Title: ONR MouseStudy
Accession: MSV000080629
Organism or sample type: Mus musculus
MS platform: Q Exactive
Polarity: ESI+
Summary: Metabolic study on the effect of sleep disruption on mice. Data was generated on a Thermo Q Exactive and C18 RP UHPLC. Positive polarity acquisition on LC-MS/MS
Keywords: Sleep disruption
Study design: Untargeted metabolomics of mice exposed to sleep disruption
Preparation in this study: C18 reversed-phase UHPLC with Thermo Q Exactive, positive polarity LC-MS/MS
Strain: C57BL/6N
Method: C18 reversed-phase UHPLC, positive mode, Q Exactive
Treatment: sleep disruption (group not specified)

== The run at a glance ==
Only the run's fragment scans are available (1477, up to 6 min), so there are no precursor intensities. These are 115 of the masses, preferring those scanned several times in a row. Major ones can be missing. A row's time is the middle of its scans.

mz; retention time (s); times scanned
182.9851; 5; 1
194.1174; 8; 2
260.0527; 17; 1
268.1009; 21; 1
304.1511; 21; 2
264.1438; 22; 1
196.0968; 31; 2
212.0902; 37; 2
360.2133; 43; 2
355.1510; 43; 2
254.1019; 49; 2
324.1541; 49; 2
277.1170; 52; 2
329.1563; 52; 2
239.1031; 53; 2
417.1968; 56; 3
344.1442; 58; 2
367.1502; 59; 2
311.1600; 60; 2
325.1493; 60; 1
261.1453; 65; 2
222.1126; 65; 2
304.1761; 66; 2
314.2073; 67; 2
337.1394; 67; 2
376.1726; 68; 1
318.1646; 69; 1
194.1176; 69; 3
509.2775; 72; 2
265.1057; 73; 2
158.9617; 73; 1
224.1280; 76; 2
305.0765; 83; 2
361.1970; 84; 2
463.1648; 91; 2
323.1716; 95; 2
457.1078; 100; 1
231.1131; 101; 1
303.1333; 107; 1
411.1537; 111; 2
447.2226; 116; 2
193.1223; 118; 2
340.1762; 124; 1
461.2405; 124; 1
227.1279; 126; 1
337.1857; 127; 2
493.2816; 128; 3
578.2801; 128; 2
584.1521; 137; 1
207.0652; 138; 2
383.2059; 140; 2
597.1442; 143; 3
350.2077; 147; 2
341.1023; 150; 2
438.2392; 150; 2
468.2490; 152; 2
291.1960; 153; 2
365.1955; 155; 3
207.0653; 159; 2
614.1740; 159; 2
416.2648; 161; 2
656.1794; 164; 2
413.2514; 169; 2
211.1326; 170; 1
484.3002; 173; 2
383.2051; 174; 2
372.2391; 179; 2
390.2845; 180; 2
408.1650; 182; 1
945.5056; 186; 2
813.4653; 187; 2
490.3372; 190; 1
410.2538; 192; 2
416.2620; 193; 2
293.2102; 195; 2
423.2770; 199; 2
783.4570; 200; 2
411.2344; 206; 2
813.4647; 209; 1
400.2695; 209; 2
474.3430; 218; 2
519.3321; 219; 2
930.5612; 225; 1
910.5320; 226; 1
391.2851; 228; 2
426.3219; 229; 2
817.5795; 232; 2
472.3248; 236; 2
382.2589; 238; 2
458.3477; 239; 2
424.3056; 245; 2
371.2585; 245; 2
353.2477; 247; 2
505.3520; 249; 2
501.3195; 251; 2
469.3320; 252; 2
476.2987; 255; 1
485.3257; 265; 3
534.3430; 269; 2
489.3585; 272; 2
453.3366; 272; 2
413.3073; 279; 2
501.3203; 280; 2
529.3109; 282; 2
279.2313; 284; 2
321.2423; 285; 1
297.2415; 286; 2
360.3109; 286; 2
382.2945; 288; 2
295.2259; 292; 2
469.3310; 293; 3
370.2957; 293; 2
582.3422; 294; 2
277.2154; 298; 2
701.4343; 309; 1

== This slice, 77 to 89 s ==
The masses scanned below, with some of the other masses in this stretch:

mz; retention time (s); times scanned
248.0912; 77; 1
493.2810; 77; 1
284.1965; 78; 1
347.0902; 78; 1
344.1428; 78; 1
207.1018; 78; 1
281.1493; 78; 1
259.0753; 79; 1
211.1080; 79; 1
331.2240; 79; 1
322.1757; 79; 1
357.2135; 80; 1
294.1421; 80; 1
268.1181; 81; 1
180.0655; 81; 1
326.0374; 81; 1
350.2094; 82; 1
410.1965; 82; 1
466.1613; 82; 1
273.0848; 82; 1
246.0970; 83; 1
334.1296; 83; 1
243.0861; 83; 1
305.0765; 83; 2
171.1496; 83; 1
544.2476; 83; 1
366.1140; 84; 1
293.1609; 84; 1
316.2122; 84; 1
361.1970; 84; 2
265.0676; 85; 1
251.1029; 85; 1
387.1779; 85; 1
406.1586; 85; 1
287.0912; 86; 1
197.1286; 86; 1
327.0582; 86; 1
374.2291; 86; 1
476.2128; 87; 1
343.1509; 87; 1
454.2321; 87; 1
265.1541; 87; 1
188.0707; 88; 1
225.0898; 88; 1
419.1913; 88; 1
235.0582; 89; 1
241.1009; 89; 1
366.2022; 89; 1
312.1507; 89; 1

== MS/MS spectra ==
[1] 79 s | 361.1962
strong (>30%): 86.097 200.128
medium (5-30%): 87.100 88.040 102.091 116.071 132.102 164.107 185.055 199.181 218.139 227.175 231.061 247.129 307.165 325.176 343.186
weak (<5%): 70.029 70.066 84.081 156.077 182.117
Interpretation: Ion C16H29N2O7+, likely [M+H]+ of C16H28N2O7; structure open. Class: Carboxylic acids and derivatives.
Assigned peaks:
- 343.186 C16H27N2O6+
- 325.176 C16H25N2O5+
- 307.165 C16H23N2O4+
- 247.129 C10H19N2O5+
- 231.061 C8H11N2O6+
- 227.175 C12H23N2O2+
- 218.139 C10H20NO4+
- 200.128 C10H18NO3+
- 199.181 C11H23N2O+
- 185.055 C7H9N2O4+
- 182.117 C10H16NO2+
- 164.107 C10H14NO+
- 132.102 C6H14NO2+
- 116.071 C5H10NO2+
- 102.091 C5H12NO+
- 88.040 C3H6NO2+
- 86.097 C5H12N+
- 84.081 C5H10N+
- 70.066 C4H8N+
- 70.029 C3H4NO+

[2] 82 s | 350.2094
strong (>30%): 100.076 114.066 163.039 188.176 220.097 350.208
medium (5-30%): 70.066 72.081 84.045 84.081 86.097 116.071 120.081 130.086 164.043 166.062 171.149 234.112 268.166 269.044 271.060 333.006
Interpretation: Ion C18H28N3O4+, likely [M+H]+ of C18H27N3O4; structure open.
Possible structures for C18H27N3O4 [M+H]+ (probability):
- CC(=O)NCCCNCCCCNC(=O)C=Cc1ccc(O)c(O)c1 (in silico) 17%
- something else 83%
Assigned peaks:
- 350.208 C18H28N3O4+ precursor
- 268.166 C13H22N3O3+
- 234.112 C13H16NO3+
- 220.097 C12H14NO3+
- 188.176 C9H22N3O+
- 171.149 C9H19N2O+
- 166.062 C7H8N3O2+
- 163.039 C9H7O3+
- 130.086 C6H12NO2+
- 120.081 C8H10N+
- 114.066 C4H8N3O+
- 100.076 C5H10NO+
- 86.097 C5H12N+
- 84.081 C5H10N+
- 84.045 C4H6NO+
- 72.081 C4H10N+
- 70.066 C4H8N+

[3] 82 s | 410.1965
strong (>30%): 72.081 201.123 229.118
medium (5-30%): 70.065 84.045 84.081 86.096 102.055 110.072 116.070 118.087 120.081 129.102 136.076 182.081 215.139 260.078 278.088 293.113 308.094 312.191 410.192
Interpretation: Small ions: 120.081 C8H10N+, 118.087 C5H12NO2+, 116.070 C5H10NO2+, 102.055 C4H8NO2+, 86.096 C5H12N+, 84.081 C5H10N+, 84.045 C4H6NO+, 72.081 C4H10N+, 70.065 C4H8N+.

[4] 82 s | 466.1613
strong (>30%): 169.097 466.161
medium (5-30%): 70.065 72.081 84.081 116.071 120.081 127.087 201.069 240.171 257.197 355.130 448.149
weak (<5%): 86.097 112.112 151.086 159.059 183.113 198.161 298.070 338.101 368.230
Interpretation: Small ions: 120.081 C8H10N+, 116.071 C5H10NO2+, 112.112 C7H14N+, 84.081 C5H10N+, 72.081 C4H10N+, 70.065 C4H8N+. Ranked ion formulas (unconfirmed): C24H24N3O7+ 0.41.

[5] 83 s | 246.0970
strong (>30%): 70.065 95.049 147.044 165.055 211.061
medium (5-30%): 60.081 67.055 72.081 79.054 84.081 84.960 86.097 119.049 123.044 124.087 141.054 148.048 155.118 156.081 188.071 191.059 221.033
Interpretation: Ion formula probably C10H16NO6+.
Assigned peaks:
- 211.061 C10H11O5+
- 165.055 C9H9O3+
- 147.044 C9H7O2+
- 141.054 C7H9O3+
- 123.044 C7H7O2+
- 119.049 C8H7O+
- 95.049 C6H7O+
- 79.054 C6H7+
- 67.055 C5H7+

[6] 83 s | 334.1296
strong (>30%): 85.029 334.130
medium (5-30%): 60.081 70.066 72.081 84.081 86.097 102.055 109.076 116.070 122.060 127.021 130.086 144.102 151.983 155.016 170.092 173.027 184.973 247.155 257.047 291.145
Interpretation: Ion formula probably C14H24NO6S+.
Assigned peaks:
- 334.130 C14H24NO6S+ precursor
- 257.047 C11H13O5S+
- 247.155 C12H23O5+
- 173.027 C7H9O3S+
- 155.016 C7H7O2S+
- 144.102 C7H14NO2+
- 130.086 C6H12NO2+
- 127.021 C6H7OS+
- 122.060 C7H8NO+
- 116.070 C5H10NO2+
- 102.055 C4H8NO2+
- 86.097 C5H12N+
- 85.029 C4H5O2+
- 84.081 C5H10N+
- 72.081 C4H10N+
- 70.066 C4H8N+
- 60.081 C3H10N+

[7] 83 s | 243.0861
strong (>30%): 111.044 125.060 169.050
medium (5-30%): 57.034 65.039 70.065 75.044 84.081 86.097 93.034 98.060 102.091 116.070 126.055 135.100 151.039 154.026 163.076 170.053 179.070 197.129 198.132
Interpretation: Neutral losses: C5H8O4 to 111.044. Small ions: 84.081 C5H10N+, 75.044 C3H7O2+, 70.065 C4H8N+, 65.039 C5H5+, 57.034 C3H5O+.

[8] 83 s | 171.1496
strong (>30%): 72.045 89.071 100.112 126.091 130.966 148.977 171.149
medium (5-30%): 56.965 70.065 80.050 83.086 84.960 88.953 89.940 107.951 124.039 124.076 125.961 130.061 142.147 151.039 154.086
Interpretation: Ion C9H19N2O+, likely [M+H]+ of C9H18N2O; structure open.
Possible structures for C9H18N2O [M+H]+ (probability):
- 3-Cyclohexyl-1,1-dimethylurea, CN(C)C(=O)NC1CCCCC1 12%
- 1-Cyclohexyl-3-ethylurea, CCNC(=O)NC1CCCCC1 3%
- something else 85%
Assigned peaks:
- 171.149 C9H19N2O+ precursor
- 126.091 C7H12NO+
- 100.112 C6H14N+
- 89.071 C3H9N2O+
- 83.086 C6H11+
- 80.050 C5H6N+
- 72.045 C3H6NO+
- 70.065 C4H8N+

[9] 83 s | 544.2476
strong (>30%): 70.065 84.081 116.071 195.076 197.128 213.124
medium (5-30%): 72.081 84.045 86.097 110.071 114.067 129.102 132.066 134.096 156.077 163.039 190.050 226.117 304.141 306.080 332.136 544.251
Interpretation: Small ions: 134.096 C9H12N+, 132.066 C5H10NO3+, 116.071 C5H10NO2+, 86.097 C5H12N+, 84.081 C5H10N+, 84.045 C4H6NO+, 72.081 C4H10N+, 70.065 C4H8N+.

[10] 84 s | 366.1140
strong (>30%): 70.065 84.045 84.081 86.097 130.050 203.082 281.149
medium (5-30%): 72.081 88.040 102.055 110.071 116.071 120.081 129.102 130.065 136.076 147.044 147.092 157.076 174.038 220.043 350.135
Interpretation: Small ions: 130.065 C9H8N+, 130.050 C5H8NO3+, 120.081 C8H10N+, 116.071 C5H10NO2+, 102.055 C4H8NO2+, 88.040 C3H6NO2+, 86.097 C5H12N+, 84.081 C5H10N+, 84.045 C4H6NO+, 72.081 C4H10N+, 70.065 C4H8N+.

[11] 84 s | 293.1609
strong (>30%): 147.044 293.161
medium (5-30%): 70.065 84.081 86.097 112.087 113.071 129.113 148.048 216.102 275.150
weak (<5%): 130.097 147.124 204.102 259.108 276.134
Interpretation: Tentatively N=C(N)NCC(O)CCNC(=O)C=Cc1ccc(O)cc1 or a related isomer (C14H20N4O3, [M+H]+). Class: Cinnamic acids and derivatives.
Possible structures for C14H20N4O3 [M+H]+ (probability):
- N=C(N)NCC(O)CCNC(=O)C=Cc1ccc(O)cc1 34%
- NC(N)=NCCC(O)CNC(=O)C=Cc1ccc(O)cc1 16%
- something else 50%
Assigned peaks:
- 293.161 C14H21N4O3+ precursor
- 275.150 C14H19N4O2+
- 216.102 C13H14NO2+
- 147.044 C9H7O2+
- 129.113 C5H13N4+
- 113.071 C5H9N2O+
- 112.087 C5H10N3+
- 86.097 C5H12N+
- 84.081 C5H10N+
- 70.065 C4H8N+

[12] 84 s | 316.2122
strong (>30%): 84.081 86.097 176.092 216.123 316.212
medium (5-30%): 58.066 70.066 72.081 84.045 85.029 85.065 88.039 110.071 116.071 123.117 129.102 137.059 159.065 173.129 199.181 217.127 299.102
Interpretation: [M+H]+ of C16H29NO5; best candidate, uncertain: COC(=O)CCC(=O)OCCN1C(C)(C)CC(O)CC1(C)C.
Possible structures for C16H29NO5 [M+H]+ (probability):
- COC(=O)CCC(=O)OCCN1C(C)(C)CC(O)CC1(C)C 53%
- C=C(CC(=O)OC)OOCCN1C(C)(C)CC(O)CC1(C)C 4%
- something else 43%
Assigned peaks:
- 316.212 C16H30NO5+ precursor
- 216.123 C10H18NO4+
- 176.092 C7H14NO4+
- 159.065 C7H11O4+
- 137.059 C8H9O2+
- 123.117 C9H15+
- 116.071 C5H10NO2+
- 88.039 C3H6NO2+
- 86.097 C5H12N+
- 85.065 C5H9O+
- 85.029 C4H5O2+
- 84.081 C5H10N+
- 84.045 C4H6NO+
- 72.081 C4H10N+
- 70.066 C4H8N+
- 58.066 C3H8N+

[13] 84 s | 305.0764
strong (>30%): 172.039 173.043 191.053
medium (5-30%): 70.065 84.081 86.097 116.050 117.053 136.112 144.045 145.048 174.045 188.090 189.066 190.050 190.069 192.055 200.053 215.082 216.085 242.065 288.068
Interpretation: Ion formula probably C14H13N2O6+. A better scan would help confirm this.

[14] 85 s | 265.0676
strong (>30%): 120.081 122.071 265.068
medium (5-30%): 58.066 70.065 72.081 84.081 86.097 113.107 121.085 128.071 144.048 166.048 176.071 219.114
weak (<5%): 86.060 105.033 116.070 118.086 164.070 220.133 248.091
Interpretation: Small ions: 58.066 C3H8N+.

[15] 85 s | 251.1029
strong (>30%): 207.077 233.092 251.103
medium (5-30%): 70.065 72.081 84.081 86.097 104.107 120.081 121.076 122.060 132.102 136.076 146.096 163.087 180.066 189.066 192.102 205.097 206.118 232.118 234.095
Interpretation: Ion formula C12H15N2O4+; adduct and structure open.
Assigned peaks:
- 251.103 C12H15N2O4+ precursor
- 233.092 C12H13N2O3+
- 207.077 C10H11N2O3+
- 205.097 C11H13N2O2+
- 192.102 C11H14NO2+
- 189.066 C10H9N2O2+
- 180.066 C9H10NO3+
- 163.087 C9H11N2O+
- 146.096 C10H12N+
- 136.076 C8H10NO+
- 122.060 C7H8NO+
- 121.076 C7H9N2+
- 120.081 C8H10N+
- 84.081 C5H10N+
- 72.081 C4H10N+
- 70.065 C4H8N+

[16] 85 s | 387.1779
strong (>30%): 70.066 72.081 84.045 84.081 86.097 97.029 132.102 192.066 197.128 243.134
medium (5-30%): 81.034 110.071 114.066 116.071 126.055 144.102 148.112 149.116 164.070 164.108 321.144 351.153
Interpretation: Small ions: 164.108 C10H14NO+, 149.116 C7H17O3+, 148.112 C10H14N+, 116.071 C5H10NO2+, 86.097 C5H12N+, 84.081 C5H10N+, 84.045 C4H6NO+, 81.034 C5H5O+, 72.081 C4H10N+, 70.066 C4H8N+. Ranked ion formulas (unconfirmed): C17H27N2O8+ 0.20.

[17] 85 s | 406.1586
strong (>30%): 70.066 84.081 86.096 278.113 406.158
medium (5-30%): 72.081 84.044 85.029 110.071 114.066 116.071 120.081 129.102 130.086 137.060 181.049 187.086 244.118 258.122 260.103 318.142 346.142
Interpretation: Ion formula probably C17H25N3NaO7+. This ion alone may not settle the call.
Assigned peaks:
- 406.158 C17H25N3NaO7+ precursor
- 346.142 C17H20N3O5+
- 318.142 C14H21N3NaO4+
- 244.118 C11H18NO5+
- 187.086 C11H11N2O+
- 181.049 C9H9O4+
- 137.060 C8H9O2+
- 130.086 C6H12NO2+
- 129.102 C6H13N2O+
- 120.081 C8H10N+
- 116.071 C5H10NO2+
- 114.066 C4H8N3O+
- 110.071 C5H8N3+
- 86.096 C5H12N+
- 85.029 C4H5O2+
- 84.081 C5H10N+
- 84.044 C4H6NO+
- 72.081 C4H10N+
- 70.066 C4H8N+

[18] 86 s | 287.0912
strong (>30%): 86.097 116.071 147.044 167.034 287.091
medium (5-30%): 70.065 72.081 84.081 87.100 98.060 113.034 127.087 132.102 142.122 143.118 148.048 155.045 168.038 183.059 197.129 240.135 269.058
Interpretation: Small ions: 127.087 C6H11N2O+, 116.071 C5H10NO2+, 113.034 C4H5N2O2+, 98.060 C5H8NO+, 86.097 C5H12N+, 84.081 C5H10N+, 72.081 C4H10N+, 70.065 C4H8N+.

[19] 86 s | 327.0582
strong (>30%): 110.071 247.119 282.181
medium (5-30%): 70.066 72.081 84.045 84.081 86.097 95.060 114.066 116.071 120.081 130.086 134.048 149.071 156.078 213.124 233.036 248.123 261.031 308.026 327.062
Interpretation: Ion formula probably C14H12N2NaO6+. This ion alone may not settle the call.

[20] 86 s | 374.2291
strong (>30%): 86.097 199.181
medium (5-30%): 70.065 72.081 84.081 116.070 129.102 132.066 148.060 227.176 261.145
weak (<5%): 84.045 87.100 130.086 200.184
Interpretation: Tentatively Ile-Ile-Glu, CCC(C)C(N)C(=O)NC(C(=O)NC(CCC(=O)O)C(=O)O)C(C)CC or a related isomer (C17H31N3O6, [M+H]+).
Possible structures for C17H31N3O6 [M+H]+ (probability):
- Ile-Ile-Glu, CCC(C)C(N)C(=O)NC(C(=O)NC(CCC(=O)O)C(=O)O)C(C)CC 16%
- Leu-Leu-Glu, CC(C)CC(N)C(=O)NC(CC(C)C)C(=O)NC(CCC(=O)O)C(=O)O 10%
- Ile-Leu-Glu, CCC(C)C(N)C(=O)NC(CC(C)C)C(=O)NC(CCC(=O)O)C(=O)O 7%
- Leu-Ile-Glu, CCC(C)C(NC(=O)C(N)CC(C)C)C(=O)NC(CCC(=O)O)C(=O)O 5%
- something else 62%
Assigned peaks:
- 261.145 C11H21N2O5+
- 227.176 C12H23N2O2+
- 199.181 C11H23N2O+
- 148.060 C5H10NO4+
- 132.066 C5H10NO3+
- 129.102 C6H13N2O+
- 116.070 C5H10NO2+
- 86.097 C5H12N+
- 84.081 C5H10N+
- 72.081 C4H10N+
- 70.065 C4H8N+

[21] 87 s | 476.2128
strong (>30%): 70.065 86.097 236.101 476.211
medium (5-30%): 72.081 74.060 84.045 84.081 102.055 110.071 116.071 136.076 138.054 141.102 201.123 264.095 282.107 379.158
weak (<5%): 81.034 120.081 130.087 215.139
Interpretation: Ion C20H31N5NaO7+, likely [M+Na]+ of C20H31N5O7; structure open.
Assigned peaks:
- 476.211 C20H31N5NaO7+ precursor
- 379.158 C15H24N4NaO6+
- 236.101 C9H15N3NaO3+
- 201.123 C9H17N2O3+
- 141.102 C7H13N2O+
- 138.054 C5H6N4O+•
- 136.076 C8H10NO+
- 130.087 C6H12NO2+
- 120.081 C8H10N+
- 116.071 C5H10NO2+
- 110.071 C5H8N3+
- 102.055 C4H8NO2+
- 86.097 C5H12N+
- 84.081 C5H10N+
- 84.045 C4H6NO+
- 81.034 C5H5O+
- 74.060 C3H8NO+
- 72.081 C4H10N+
- 70.065 C4H8N+

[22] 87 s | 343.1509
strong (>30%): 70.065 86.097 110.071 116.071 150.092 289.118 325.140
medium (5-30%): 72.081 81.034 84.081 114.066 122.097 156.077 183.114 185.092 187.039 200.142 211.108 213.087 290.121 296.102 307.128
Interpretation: Neutral losses: H2O to 325.140, 3 H2O to 289.118, C5H8O4 to 211.108. Small ions: 150.092 C9H12NO+, 122.097 C8H12N+, 116.071 C5H10NO2+, 86.097 C5H12N+, 84.081 C5H10N+, 72.081 C4H10N+, 70.065 C4H8N+.

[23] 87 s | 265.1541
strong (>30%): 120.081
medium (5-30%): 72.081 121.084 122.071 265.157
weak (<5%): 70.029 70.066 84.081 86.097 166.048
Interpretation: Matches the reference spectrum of Phenylalanylvaline. Formula C14H20N2O3, ion [M+H]+, structure CC(C)C(NC(=O)C(N)Cc1ccccc1)C(=O)O. (Carboxylic acids and derivatives).
Assigned peaks:
- 265.157 C14H21N2O3+ precursor
- 120.081 C8H10N+ phenylalanine immonium
- 86.097 C5H12N+
- 84.081 C5H10N+
- 72.081 C4H10N+ valine immonium
- 70.066 C4H8N+

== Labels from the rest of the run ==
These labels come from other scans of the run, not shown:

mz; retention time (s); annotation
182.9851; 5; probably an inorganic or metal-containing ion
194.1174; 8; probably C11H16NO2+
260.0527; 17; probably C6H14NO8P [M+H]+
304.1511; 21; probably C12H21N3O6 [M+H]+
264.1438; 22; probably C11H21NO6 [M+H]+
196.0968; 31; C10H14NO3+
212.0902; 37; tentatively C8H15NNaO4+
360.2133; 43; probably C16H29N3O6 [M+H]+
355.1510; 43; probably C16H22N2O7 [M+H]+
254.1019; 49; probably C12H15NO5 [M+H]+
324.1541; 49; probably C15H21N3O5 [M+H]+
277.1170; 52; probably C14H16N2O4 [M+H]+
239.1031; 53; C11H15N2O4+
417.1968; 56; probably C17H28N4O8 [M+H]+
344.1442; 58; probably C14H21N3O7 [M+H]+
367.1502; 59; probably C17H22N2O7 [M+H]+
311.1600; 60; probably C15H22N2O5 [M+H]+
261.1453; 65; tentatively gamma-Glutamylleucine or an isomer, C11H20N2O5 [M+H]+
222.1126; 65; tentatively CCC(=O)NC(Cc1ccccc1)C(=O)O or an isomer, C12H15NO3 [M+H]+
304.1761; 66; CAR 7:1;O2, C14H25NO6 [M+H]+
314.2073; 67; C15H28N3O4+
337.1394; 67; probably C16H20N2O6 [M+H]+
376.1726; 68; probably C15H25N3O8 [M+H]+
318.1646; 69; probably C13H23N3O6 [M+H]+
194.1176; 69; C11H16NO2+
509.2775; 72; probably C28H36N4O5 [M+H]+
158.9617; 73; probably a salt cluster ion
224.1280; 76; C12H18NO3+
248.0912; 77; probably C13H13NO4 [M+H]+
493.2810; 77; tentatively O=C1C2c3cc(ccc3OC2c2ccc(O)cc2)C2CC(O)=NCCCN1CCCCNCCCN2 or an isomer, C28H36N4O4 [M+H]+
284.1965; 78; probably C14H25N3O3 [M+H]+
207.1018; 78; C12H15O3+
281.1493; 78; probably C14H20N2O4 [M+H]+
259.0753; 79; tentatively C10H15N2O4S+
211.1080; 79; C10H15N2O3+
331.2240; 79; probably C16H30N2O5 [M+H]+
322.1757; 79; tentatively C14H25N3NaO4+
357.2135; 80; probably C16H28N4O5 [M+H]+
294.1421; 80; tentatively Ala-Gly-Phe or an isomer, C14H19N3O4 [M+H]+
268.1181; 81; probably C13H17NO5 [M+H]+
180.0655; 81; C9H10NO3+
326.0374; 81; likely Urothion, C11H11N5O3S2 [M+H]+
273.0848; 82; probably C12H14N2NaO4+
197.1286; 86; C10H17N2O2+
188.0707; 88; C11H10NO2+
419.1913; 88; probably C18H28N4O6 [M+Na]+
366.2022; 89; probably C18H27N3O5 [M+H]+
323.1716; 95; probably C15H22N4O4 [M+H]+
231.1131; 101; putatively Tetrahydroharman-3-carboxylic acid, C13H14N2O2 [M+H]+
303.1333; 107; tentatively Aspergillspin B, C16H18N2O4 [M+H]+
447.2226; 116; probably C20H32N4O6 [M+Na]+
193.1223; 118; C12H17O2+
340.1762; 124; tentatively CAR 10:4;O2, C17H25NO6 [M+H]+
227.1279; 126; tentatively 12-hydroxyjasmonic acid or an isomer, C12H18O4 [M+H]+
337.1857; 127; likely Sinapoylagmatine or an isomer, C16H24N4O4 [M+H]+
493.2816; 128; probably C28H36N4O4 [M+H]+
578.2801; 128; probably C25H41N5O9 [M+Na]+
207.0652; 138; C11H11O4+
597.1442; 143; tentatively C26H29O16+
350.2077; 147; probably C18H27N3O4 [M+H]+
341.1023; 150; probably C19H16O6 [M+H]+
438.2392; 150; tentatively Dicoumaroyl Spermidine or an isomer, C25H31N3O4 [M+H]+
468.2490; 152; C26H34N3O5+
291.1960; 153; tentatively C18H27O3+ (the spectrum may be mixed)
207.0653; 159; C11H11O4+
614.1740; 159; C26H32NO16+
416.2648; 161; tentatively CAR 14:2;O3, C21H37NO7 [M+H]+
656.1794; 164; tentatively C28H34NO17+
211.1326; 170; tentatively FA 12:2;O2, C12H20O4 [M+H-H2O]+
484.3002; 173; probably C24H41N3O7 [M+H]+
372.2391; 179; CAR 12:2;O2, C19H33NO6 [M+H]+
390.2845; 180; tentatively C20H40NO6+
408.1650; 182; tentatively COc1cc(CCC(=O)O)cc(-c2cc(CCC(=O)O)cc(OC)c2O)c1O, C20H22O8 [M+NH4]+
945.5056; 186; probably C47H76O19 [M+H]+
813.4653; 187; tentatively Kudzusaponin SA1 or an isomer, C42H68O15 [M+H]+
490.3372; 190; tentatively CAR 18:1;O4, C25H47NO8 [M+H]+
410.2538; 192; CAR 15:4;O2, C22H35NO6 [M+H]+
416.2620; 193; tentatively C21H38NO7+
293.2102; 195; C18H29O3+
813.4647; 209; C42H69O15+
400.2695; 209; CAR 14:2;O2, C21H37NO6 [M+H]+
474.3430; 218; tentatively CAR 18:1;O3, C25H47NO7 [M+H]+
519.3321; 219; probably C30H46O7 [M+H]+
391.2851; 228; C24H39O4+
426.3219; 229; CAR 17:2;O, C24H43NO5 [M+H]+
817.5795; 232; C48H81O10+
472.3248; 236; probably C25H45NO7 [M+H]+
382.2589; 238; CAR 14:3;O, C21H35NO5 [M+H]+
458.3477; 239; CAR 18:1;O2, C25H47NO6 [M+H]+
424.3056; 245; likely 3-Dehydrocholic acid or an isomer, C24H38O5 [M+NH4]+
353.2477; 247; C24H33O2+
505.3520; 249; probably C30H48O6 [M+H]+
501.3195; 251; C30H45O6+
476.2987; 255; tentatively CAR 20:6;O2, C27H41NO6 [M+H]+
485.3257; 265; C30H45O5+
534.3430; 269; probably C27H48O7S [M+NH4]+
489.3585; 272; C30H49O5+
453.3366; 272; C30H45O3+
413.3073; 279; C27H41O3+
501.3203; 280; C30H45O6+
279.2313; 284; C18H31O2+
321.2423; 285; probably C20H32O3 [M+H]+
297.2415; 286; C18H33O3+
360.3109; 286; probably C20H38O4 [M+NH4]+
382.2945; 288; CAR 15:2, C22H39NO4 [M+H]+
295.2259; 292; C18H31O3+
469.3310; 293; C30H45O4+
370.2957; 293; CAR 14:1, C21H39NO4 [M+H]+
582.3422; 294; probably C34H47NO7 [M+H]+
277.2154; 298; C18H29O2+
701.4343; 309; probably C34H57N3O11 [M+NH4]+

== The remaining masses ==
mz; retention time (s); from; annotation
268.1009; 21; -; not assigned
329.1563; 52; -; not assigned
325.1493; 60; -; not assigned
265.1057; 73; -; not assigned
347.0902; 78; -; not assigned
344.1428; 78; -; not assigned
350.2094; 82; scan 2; probably C18H27N3O4 [M+H]+
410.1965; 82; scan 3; not assigned
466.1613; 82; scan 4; not assigned
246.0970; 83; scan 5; tentatively C10H16NO6+
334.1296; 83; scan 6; tentatively C14H24NO6S+
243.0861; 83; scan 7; not assigned
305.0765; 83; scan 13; tentatively C14H13N2O6+
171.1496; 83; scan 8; probably C9H18N2O [M+H]+
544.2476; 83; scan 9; not assigned
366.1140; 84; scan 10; not assigned
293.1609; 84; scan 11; tentatively N=C(N)NCC(O)CCNC(=O)C=Cc1ccc(O)cc1 or an isomer, C14H20N4O3 [M+H]+
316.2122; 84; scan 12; tentatively COC(=O)CCC(=O)OCCN1C(C)(C)CC(O)CC1(C)C, C16H29NO5 [M+H]+, usually a lab contaminant
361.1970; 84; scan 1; probably C16H28N2O7 [M+H]+
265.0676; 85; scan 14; not assigned
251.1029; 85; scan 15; C12H15N2O4+
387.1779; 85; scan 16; not assigned
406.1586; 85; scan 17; tentatively C17H25N3NaO7+
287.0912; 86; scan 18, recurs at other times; not assigned (perhaps background, or a peak's tail)
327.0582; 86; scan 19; tentatively C14H12N2NaO6+
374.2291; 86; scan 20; tentatively Ile-Ile-Glu or an isomer, C17H31N3O6 [M+H]+
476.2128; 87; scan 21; probably C20H31N5O7 [M+Na]+
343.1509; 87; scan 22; not assigned
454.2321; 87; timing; probably [M+H]+ of the molecule that gives 476.2128 (C20H31N5O7)
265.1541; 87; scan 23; putatively Phenylalanylvaline, C14H20N2O3 [M+H]+
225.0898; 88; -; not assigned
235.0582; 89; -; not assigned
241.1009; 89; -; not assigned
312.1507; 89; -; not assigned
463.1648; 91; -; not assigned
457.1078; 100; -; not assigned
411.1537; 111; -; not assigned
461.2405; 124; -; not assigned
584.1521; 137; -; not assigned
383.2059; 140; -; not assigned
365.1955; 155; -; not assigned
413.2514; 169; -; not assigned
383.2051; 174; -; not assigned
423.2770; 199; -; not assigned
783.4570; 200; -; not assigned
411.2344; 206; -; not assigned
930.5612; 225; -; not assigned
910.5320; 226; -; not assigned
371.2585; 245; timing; probably [M+H-2H2O]+ of the molecule that gives 424.3056 (likely 3-Dehydrocholic acid or an isomer)
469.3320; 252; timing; probably [M+H-2H2O]+ of the molecule that gives 505.3520 (C30H48O6)
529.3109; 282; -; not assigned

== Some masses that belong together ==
- At 87 s, 2 masses probably come from one molecule, C20H31N5O7: 476.2128 [M+Na]+ and 454.2321 [M+H]+.
- At 245 s, 2 masses probably come from one molecule, likely 3-Dehydrocholic acid or an isomer (C24H38O5): 424.3056 [M+NH4]+ and 371.2585 [M+H-2H2O]+.
- At 249 s, 2 masses probably come from one molecule, C30H48O6: 505.3520 [M+H]+ and 469.3320 [M+H-2H2O]+.